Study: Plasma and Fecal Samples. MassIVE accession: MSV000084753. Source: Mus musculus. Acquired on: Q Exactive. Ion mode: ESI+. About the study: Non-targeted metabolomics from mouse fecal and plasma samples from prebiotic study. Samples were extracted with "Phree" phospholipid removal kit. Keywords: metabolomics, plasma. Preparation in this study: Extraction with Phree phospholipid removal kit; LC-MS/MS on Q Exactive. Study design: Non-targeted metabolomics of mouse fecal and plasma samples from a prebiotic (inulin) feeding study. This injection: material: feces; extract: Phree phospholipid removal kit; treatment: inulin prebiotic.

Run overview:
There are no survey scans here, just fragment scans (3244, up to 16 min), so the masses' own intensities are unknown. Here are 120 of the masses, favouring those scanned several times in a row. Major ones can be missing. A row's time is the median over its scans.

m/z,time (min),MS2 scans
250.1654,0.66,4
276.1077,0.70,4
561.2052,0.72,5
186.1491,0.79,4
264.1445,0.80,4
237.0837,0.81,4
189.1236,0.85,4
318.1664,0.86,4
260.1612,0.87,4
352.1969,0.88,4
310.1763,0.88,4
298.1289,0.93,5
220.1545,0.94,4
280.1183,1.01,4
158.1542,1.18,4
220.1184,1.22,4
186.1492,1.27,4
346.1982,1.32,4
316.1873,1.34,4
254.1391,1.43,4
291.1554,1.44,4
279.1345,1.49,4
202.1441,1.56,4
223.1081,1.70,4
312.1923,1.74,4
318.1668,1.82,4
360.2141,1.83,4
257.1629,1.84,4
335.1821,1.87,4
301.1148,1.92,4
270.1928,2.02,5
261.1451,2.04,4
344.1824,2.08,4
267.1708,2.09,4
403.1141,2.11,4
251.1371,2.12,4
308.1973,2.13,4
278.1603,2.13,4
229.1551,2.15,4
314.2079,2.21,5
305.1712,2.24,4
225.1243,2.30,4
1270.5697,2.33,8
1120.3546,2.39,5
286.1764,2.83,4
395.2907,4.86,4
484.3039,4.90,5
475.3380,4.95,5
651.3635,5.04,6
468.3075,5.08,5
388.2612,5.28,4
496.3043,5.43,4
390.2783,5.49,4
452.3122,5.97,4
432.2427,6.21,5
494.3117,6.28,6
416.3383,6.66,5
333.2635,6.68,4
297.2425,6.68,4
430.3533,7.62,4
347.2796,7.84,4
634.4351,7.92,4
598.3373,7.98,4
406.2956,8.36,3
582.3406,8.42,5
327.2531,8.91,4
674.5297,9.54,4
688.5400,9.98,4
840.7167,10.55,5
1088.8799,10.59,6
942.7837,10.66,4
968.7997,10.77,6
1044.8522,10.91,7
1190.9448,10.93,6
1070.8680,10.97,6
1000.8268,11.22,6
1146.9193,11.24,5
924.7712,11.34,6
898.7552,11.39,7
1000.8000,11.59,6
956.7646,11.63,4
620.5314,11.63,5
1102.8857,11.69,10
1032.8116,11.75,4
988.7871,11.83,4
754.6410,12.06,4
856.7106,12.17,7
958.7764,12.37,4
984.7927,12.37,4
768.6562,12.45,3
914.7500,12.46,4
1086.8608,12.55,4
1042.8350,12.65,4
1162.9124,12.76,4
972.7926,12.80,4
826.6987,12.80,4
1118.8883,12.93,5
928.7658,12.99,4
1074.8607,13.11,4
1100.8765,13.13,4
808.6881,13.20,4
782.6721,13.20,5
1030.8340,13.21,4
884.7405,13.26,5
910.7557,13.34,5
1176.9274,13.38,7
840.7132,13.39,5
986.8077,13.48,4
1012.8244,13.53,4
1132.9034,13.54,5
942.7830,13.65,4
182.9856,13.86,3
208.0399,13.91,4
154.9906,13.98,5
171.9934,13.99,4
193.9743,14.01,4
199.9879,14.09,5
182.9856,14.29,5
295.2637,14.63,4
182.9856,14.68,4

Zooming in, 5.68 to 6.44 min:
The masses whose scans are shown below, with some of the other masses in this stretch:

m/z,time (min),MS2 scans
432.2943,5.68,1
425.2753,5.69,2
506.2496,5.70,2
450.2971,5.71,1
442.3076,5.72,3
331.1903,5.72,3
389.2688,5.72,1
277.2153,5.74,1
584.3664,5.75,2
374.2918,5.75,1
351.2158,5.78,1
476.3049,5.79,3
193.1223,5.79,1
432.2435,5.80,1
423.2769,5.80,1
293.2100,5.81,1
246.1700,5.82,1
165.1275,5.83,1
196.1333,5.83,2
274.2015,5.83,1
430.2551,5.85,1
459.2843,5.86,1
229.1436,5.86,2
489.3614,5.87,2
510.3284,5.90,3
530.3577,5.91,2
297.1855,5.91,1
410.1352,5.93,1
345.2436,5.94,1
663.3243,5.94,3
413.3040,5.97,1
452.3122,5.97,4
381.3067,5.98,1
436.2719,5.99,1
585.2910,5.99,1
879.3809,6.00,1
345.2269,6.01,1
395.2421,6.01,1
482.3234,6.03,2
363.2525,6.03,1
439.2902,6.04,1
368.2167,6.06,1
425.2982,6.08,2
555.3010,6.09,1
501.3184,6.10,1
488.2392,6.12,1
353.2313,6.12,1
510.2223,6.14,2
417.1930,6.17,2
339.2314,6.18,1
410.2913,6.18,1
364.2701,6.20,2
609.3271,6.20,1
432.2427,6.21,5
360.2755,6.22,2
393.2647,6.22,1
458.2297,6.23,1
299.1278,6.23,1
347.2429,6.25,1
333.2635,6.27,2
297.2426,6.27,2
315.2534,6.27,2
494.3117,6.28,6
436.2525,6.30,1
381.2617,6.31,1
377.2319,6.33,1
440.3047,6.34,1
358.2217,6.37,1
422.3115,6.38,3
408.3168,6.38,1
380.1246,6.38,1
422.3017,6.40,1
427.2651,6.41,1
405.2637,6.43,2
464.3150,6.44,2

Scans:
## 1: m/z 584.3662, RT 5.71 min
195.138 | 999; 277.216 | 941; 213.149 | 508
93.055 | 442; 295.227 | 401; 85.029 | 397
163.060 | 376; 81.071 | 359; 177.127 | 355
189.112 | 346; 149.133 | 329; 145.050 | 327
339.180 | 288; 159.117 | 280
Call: C27H54NO12+; most likely C27H50O12 as [M+NH4]+. No structure assigned. (p = 0.74).
Fragment ions: 81.071: C6H9+; 85.029: C4H5O2+; 93.055: C3H9O3+; 145.050: C6H9O4+; 149.133: C11H17+; 159.117: C12H15+; 163.060: C6H11O5+; 177.127: C12H17O+; 189.112: C9H17O4+; 195.138: C12H19O2+; 213.149: C12H21O3+; 277.216: C18H29O2+; 295.227: C18H31O3+

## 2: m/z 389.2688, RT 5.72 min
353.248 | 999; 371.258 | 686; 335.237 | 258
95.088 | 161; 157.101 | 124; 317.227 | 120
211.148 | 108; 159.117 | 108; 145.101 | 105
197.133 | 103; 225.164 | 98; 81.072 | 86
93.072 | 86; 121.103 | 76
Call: Ion formula C24H37O4+; adduct and structure open. (p = 0.98). Likely class: Steroids and steroid derivatives. A better scan would help confirm this.
Fragment ions: 145.101: C11H13+; 157.101: C12H13+; 159.117: C12H15+; 197.133: C15H17+ (C9H20O4 lost); 211.148: C16H19+ (C8H18O4 lost); 225.164: C17H21+ (C7H16O4 lost); 317.227: C24H29+; 335.237: C24H31O+ (3 H2O lost); 353.248: C24H33O2+ (2 H2O lost); 371.258: C24H35O3+ (H2O lost)

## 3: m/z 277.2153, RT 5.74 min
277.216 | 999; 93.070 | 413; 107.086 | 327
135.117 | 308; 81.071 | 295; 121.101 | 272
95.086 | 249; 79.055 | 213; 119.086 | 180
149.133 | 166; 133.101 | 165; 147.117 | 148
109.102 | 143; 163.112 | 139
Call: Fragments with one fitting formula: 163.112 C11H15O+, 149.133 C11H17+, 147.117 C11H15+, 135.117 C10H15+, 133.101 C10H13+, 121.101 C9H13+, 119.086 C9H11+, 109.102 C8H13+, 107.086 C8H11+, 95.086 C7H11+, 93.070 C7H9+, 81.071 C6H9+, 79.055 C6H7+.

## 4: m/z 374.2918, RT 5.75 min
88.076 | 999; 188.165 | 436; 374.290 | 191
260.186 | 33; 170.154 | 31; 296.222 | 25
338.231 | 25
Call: C20H40NO5+; most likely C20H39NO5 as [M+H]+. No structure assigned. (p = 0.82).
Fragment ions: 88.076: C4H10NO+; 188.165: C10H22NO2+ (C10H18O3 lost); 374.290: C20H40NO5+ (precursor)

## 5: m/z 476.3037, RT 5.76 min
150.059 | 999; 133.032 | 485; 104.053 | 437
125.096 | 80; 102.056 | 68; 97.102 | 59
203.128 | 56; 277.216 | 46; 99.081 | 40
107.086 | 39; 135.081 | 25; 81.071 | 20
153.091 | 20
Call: Tentative formulas, best first: C24H46NO6S+, score 0.79. Assuming C24H46NO6S+: assigned ions: 277.216 C18H29O2+, 203.128 C10H19O4+, 150.059 C5H12NO2S+, 133.032 C5H9O2S+, 125.096 C8H13O+, 104.053 C4H10NS+, 102.056 C4H8NO2+, 97.102 C7H13+.

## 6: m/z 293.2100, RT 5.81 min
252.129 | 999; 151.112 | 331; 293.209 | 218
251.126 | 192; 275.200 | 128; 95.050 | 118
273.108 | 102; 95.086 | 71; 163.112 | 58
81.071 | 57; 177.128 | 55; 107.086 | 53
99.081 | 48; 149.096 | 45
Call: Ion formula C18H29O3+; adduct and structure open. Much of the strong signal is not assigned to this ion.

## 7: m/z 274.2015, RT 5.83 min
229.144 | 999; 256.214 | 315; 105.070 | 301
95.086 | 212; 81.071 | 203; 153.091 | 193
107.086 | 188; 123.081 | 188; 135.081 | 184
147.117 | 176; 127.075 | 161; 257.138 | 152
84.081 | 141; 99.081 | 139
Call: Best ion formula, uncertain: C14H28NO4+. A better scan would help confirm this. (p = 0.79).
Fragment ions: 81.071: C6H9+ (C8H19NO4 lost); 84.081: C5H10N+ (C9H18O4 lost); 95.086: C7H11+ (C7H17NO4 lost); 99.081: C6H11O+ (C8H17NO3 lost); 105.070: C8H9+; 107.086: C8H11+; 123.081: C8H11O+; 127.075: C7H11O2+ (C7H17NO2 lost); 135.081: C9H11O+; 147.117: C11H15+; 229.144: C12H21O4+ (C2H7N lost)

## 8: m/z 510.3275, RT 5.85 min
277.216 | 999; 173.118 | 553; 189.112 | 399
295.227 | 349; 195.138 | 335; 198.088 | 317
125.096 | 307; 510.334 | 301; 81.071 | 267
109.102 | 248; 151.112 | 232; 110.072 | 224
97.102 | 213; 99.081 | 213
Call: C24H48NO10+; most likely C24H44O10 as [M+NH4]+. No structure assigned. (p = 0.87).
Fragment ions: 81.071: C6H9+; 97.102: C7H13+; 99.081: C6H11O+; 109.102: C8H13+; 125.096: C8H13O+; 151.112: C10H15O+; 173.118: C9H17O3+; 189.112: C9H17O4+; 195.138: C12H19O2+; 277.216: C18H29O2+; 510.334: C24H48NO10+ (precursor)

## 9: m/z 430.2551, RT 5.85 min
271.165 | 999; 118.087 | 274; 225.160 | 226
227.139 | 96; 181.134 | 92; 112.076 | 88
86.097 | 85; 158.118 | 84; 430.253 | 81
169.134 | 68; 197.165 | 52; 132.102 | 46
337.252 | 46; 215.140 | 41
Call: Tentative formulas, best first: C20H36N3O7+, score 0.45. Fragments with one fitting formula: 118.087 C5H12NO2+, 112.076 C6H10NO+, 86.097 C5H12N+.

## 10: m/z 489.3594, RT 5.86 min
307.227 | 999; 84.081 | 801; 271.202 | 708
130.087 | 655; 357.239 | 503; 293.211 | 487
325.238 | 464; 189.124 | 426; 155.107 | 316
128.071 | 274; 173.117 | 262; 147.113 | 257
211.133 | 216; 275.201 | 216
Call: Fragments with one fitting formula: 147.113 C6H15N2O2+, 130.087 C6H12NO2+, 128.071 C6H10NO2+, 84.081 C5H10N+. Commonly read as 84.081 (lysine or pipecolate immonium), though other structures fit.

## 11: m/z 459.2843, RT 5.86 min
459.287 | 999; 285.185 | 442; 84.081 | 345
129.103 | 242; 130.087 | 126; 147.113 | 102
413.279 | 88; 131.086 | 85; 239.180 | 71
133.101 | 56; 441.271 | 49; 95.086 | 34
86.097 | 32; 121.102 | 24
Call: Tentative formulas, best first: C26H39N2O5+, score 0.76. Top candidate: [M+H]+ of C26H38N2O5. Assuming C26H39N2O5+: assigned ions: 413.279 C25H37N2O3+, 285.185 C19H25O2+, 239.180 C18H23+, 147.113 C6H15N2O2+, 133.101 C10H13+, 131.086 C10H11+, 130.087 C6H12NO2+, 129.103 C6H13N2O+, 121.102 C9H13+, 95.086 C7H11+, 86.097 C5H12N+, 84.081 C5H10N+. Mass differences fit CH2O2 to 413.279.

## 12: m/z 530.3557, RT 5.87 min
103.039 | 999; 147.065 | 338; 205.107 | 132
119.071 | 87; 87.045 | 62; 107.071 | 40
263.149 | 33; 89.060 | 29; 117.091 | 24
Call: Tentative formulas, best first: C24H52NO11+, score 0.08. Fragments with one fitting formula: 119.071 C5H11O3+, 103.039 C4H7O3+, 87.045 C4H7O2+.

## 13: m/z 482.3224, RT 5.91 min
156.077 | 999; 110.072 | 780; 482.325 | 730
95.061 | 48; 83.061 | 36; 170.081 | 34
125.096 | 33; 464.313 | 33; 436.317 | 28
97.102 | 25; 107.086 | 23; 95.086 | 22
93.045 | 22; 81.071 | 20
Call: Tentative formulas, best first: C25H44N3O6+, score 0.83. Top candidate: [M+H]+ of C25H43N3O6. Assuming C25H44N3O6+: peaks explained: 156.077 C6H10N3O2+, 110.072 C5H8N3+, 95.061 C5H7N2+.

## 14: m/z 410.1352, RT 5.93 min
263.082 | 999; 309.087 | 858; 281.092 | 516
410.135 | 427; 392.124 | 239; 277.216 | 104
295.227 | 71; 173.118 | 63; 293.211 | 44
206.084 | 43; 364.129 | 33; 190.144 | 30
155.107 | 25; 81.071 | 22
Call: C21H20N3O6+; most likely C21H19N3O6 as [M+H]+. No structure assigned. (p = 0.77).
Chance of each structure for C21H19N3O6 [M+H]+: CC(O)C(NC(=O)c1cc2c([nH]c3ccccc32)c(-c2ccc(CO)o2)n1)C(=O)O (in silico) 0.15; other 0.85
Fragment ions: 263.082: C16H11N2O2+ (C5H9NO4 lost); 281.092: C16H13N2O3+ (C5H7NO3 lost); 309.087: C17H13N2O4+ (C4H7NO2 lost); 392.124: C21H18N3O5+ (H2O lost); 410.135: C21H20N3O6+ (precursor)

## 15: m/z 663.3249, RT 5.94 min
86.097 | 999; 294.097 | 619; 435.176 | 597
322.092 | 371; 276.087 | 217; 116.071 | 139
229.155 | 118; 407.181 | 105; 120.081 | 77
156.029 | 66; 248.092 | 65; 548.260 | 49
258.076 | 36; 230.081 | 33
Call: Fragments with one fitting formula: 120.081 C8H10N+, 116.071 C5H10NO2+, 86.097 C5H12N+. Commonly read as 86.097 (leucine or isoleucine immonium), though other structures fit.

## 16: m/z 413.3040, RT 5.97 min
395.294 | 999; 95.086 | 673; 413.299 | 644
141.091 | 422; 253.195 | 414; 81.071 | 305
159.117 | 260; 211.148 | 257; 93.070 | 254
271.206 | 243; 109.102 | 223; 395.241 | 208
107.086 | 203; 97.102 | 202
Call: Mass differences fit H2O to 395.294. Fragments with one fitting formula: 159.117 C12H15+, 141.091 C8H13O2+, 109.102 C8H13+, 107.086 C8H11+, 97.102 C7H13+, 95.086 C7H11+, 93.070 C7H9+, 81.071 C6H9+.

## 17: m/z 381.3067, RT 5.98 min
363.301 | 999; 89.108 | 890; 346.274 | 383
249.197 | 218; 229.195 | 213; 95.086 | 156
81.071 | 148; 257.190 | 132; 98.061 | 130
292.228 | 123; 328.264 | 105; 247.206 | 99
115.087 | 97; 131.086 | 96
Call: Fragments with one fitting formula: 131.086 C10H11+, 115.087 C5H11N2O+, 98.061 C5H8NO+, 95.086 C7H11+, 89.108 C4H13N2+, 81.071 C6H9+.

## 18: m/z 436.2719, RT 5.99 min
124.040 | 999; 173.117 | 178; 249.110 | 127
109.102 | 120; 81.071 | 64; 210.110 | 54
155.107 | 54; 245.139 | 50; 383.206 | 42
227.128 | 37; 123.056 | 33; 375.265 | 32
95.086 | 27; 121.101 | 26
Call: Tentative formulas, best first: C23H39N3O3P+, score 0.12; C21H42NO6S+, score 0.11. Fragments with one fitting formula: 124.040 C6H6NO2+, 109.102 C8H13+, 81.071 C6H9+.

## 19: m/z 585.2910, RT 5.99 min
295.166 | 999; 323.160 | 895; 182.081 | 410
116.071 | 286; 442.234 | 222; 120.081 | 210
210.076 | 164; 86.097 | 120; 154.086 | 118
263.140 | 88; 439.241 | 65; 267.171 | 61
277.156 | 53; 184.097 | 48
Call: C30H41N4O8+; most likely C30H40N4O8 as [M+H]+. No structure assigned. (p = 0.75).
Fragment ions: 86.097: C5H12N+; 116.071: C5H10NO2+; 120.081: C8H10N+; 154.086: C8H12NO2+; 182.081: C9H12NO3+; 184.097: C9H14NO3+; 210.076: C10H12NO4+; 263.140: C14H19N2O3+; 267.171: C14H23N2O3+; 277.156: C15H21N2O3+; 295.166: C15H23N2O4+; 323.160: C16H23N2O5+; 442.234: C24H32N3O5+ (C6H9NO3 lost)

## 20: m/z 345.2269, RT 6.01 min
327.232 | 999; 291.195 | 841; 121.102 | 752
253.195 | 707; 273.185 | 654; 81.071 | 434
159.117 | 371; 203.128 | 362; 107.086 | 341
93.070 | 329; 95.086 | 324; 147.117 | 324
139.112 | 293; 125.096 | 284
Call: Best ion formula, uncertain: C18H33O6+. Another ion of the same compound would help confirm this. (p = 0.90).
Fragment ions: 81.071: C6H9+; 93.070: C7H9+; 95.086: C7H11+; 107.086: C8H11+; 121.102: C9H13+; 125.096: C8H13O+; 139.112: C9H15O+; 147.117: C11H15+; 159.117: C12H15+; 203.128: C10H19O4+ (C8H14O2 lost); 273.185: C18H25O2+; 291.195: C18H27O3+ (3 H2O lost)

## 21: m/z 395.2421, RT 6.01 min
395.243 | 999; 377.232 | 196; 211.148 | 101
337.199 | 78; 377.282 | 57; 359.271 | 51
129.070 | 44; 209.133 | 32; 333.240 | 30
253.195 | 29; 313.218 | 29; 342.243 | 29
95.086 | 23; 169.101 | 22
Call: Best ion formula, uncertain: C20H36NaO6+. A better scan would help confirm this. (p = 0.56).
Fragment ions: 95.086: C7H11+; 129.070: C10H9+; 169.101: C13H13+; 209.133: C16H17+; 211.148: C16H19+; 253.195: C19H25+; 333.240: C19H34NaO3+ (CH2O3 lost); 337.199: C17H30NaO5+ (C3H6O lost); 377.232: C20H34NaO5+ (H2O lost); 395.243: C20H36NaO6+ (precursor)

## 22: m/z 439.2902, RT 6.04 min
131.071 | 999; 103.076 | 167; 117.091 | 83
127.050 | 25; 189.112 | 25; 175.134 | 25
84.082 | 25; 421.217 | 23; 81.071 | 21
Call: C21H43O9+; most likely C21H42O9 as [M+H]+. No structure assigned. (p = 0.86). Likely class: Organooxygen compounds.
Chance of each structure for C21H42O9 [M+H]+: CC(O)COC(C)COC(C)COC(C)COC(C)COC(C)COC(C)C(=O)O (in silico) 0.15; CC(O)COC(C)COC(C)COC(C)COC(C)COC(C)COCCC(=O)O 0.09; other 0.76
Fragment ions: 103.076: C5H11O2+; 117.091: C6H13O2+; 131.071: C6H11O3+

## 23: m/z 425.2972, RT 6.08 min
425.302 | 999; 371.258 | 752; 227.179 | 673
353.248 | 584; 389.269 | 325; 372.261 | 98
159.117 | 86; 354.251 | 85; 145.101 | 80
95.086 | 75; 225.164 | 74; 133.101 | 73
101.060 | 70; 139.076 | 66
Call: Fragments with one fitting formula: 159.117 C12H15+, 145.101 C11H13+, 133.101 C10H13+, 101.060 C5H9O2+, 95.086 C7H11+.

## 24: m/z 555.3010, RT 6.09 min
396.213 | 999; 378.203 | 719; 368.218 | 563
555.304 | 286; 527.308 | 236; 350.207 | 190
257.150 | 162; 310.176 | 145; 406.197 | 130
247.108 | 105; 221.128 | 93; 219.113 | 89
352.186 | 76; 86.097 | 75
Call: Mass differences fit CO to 527.308. Fragments with one fitting formula: 86.097 C5H12N+.

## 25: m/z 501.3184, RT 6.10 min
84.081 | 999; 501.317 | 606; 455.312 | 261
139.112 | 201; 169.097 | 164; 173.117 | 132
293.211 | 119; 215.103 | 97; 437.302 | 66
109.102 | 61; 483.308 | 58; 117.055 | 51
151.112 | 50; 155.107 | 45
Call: Tentative formulas, best first: C25H45N2O8+, score 0.80. Top candidate: [M+H]+ of C25H44N2O8. Assuming C25H45N2O8+: peaks explained: 483.308 C25H43N2O7+, 455.312 C24H43N2O6+, 437.302 C24H41N2O5+, 293.211 C18H29O3+, 215.103 C9H15N2O4+, 173.117 C9H17O3+, 169.097 C8H13N2O2+, 155.107 C9H15O2+, 151.112 C10H15O+, 139.112 C9H15O+, 117.055 C5H9O3+, 109.102 C8H13+, 84.081 C5H10N+.

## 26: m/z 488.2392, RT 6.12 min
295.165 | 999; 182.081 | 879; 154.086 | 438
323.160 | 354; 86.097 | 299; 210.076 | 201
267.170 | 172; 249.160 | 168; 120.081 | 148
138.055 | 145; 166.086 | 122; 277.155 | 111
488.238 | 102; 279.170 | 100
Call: Tentative formulas, best first: C25H34N3O7+, score 0.75. Top candidate: [M+H]+ of C25H33N3O7. Assuming C25H34N3O7+: fragment formulas: 323.160 C16H23N2O5+, 295.165 C15H23N2O4+, 279.170 C15H23N2O3+, 277.155 C15H21N2O3+, 267.170 C14H23N2O3+, 249.160 C14H21N2O2+, 210.076 C10H12NO4+, 182.081 C9H12NO3+, 166.086 C9H12NO2+, 154.086 C8H12NO2+, 138.055 C7H8NO2+, 120.081 C8H10N+, 86.097 C5H12N+.

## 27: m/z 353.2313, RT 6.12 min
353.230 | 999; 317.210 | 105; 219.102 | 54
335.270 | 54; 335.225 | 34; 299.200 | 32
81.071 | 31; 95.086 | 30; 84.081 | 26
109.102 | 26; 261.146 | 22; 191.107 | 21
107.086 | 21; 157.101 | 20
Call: Mass differences fit 2 H2O to 317.210, 3 H2O to 299.200. Fragments with one fitting formula: 157.101 C12H13+, 109.102 C8H13+, 107.086 C8H11+, 95.086 C7H11+, 84.081 C5H10N+, 81.071 C6H9+. Commonly read as 84.081 (lysine or pipecolate immonium), though other structures fit.

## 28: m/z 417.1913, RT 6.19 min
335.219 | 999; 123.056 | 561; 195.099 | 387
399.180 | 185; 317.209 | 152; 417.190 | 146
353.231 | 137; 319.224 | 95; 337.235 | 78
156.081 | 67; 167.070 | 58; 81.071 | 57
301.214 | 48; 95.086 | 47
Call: Best ion formula, uncertain: C18H34NaO7S+. Another ion of the same compound would help confirm this. (p = 0.67).
Fragment ions: 81.071: C6H9+; 95.086: C7H11+; 167.070: C9H11O3+; 195.099: C9H16NaO3+; 319.224: C18H32NaO3+ (H2O4S lost); 335.219: C18H32NaO4+ (H2O3S lost); 337.235: C18H34NaO4+ (SO3 lost); 353.231: C18H34NaO5+ (O2S lost); 399.180: C18H32NaO6S+ (H2O lost); 417.190: C18H34NaO7S+ (precursor)

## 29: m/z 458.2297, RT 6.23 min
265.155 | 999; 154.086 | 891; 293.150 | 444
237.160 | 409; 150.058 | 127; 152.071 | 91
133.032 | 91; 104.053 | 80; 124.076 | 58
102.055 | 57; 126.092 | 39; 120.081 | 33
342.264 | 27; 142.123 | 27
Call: Fragments with one fitting formula: 124.076 C7H10NO+, 102.055 C4H8NO2+.

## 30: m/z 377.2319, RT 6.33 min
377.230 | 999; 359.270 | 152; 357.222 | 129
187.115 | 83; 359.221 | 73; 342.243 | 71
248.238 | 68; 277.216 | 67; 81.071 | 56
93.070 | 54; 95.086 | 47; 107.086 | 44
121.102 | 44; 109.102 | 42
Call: Mass differences fit H2O to 359.221. Fragments with one fitting formula: 121.102 C9H13+, 109.102 C8H13+, 107.086 C8H11+, 95.086 C7H11+, 93.070 C7H9+, 81.071 C6H9+.

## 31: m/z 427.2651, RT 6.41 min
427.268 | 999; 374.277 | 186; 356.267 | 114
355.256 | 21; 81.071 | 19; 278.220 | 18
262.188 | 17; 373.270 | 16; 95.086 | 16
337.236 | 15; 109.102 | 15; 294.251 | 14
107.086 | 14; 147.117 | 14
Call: Best ion formula, uncertain: C21H40NaO7+. Another ion of the same compound would help confirm this.

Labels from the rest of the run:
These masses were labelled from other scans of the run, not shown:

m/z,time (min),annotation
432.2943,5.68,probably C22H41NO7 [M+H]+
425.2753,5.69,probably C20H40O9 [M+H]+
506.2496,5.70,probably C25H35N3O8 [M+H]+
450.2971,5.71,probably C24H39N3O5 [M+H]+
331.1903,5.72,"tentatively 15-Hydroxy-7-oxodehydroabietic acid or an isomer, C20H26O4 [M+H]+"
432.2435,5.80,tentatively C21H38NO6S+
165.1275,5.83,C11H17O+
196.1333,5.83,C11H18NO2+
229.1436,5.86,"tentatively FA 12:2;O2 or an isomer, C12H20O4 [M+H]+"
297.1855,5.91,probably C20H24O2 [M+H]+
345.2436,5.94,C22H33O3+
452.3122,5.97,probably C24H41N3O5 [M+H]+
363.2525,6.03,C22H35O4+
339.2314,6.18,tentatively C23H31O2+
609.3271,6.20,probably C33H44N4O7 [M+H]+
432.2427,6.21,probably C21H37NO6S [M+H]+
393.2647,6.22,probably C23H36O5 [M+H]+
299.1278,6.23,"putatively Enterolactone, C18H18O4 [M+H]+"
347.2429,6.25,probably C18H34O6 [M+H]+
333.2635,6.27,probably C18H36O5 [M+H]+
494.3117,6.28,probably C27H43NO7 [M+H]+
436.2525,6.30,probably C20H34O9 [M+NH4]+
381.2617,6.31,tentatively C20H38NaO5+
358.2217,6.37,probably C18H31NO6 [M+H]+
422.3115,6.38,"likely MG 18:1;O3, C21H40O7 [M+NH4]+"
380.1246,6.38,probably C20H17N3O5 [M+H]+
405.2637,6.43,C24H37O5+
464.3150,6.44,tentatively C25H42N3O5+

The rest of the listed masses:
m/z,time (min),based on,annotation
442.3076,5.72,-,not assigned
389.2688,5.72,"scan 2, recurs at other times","probably C24H37O4+ (perhaps background, or a peak's tail)"
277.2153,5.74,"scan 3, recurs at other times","not assigned (perhaps background, or a peak's tail)"
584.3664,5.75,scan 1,probably C27H50O12 [M+NH4]+
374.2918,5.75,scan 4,probably C20H39NO5 [M+H]+
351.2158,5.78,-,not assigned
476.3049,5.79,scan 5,not assigned
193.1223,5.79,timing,probably [M+H-2H2O]+ of the molecule that gives 229.1436 (tentatively FA 12:2;O2 or an isomer)
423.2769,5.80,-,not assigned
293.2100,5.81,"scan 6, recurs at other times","probably C18H29O3+ (the spectrum may be mixed) (perhaps background, or a peak's tail)"
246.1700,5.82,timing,probably [M+NH4]+ of the molecule that gives 229.1436 (tentatively FA 12:2;O2 or an isomer)
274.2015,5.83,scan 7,tentatively C14H28NO4+
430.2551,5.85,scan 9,not assigned
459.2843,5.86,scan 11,not assigned
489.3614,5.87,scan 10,not assigned
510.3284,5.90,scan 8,probably C24H44O10 [M+NH4]+
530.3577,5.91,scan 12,not assigned
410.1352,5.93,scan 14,probably C21H19N3O6 [M+H]+
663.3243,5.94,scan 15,not assigned
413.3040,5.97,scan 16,not assigned
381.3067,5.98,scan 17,not assigned
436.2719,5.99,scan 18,not assigned
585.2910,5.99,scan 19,probably C30H40N4O8 [M+H]+
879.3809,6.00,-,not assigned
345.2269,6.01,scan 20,tentatively C18H33O6+
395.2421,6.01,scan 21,tentatively C20H36NaO6+
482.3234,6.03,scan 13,not assigned
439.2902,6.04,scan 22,probably C21H42O9 [M+H]+
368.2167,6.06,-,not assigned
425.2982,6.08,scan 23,not assigned
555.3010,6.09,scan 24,not assigned
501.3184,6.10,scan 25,not assigned
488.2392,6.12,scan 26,not assigned
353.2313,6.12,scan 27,not assigned
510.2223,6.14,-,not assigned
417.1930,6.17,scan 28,tentatively C18H34NaO7S+
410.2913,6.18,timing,probably [M+NH4]+ of the molecule that gives 393.2647 (C23H36O5)
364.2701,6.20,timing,probably [M+NH4]+ of the molecule that gives 347.2429 (C18H34O6)
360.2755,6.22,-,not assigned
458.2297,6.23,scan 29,not assigned
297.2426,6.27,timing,probably [M+H-2H2O]+ of the molecule that gives 333.2635 (C18H36O5)
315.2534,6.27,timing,probably [M+H-H2O]+ of the molecule that gives 333.2635 (C18H36O5)
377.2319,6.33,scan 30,not assigned
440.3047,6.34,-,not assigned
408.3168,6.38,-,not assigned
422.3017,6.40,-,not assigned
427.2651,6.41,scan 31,tentatively C21H40NaO7+

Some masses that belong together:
- At 5.86 min, 3 masses probably come from one molecule, tentatively FA 12:2;O2 or an isomer (C12H20O4): 229.1436 [M+H]+, 246.1700 [M+NH4]+ and 193.1223 [M+H-2H2O]+.
- At 6.22 min, 2 masses probably come from one molecule, C23H36O5: 393.2647 [M+H]+ and 410.2913 [M+NH4]+.
- At 6.25 min, 2 masses probably come from one molecule, C18H34O6: 347.2429 [M+H]+ and 364.2701 [M+NH4]+.
- At 6.27 min, 3 masses probably come from one molecule, C18H36O5: 333.2635 [M+H]+, 315.2534 [M+H-H2O]+ and 297.2426 [M+H-2H2O]+.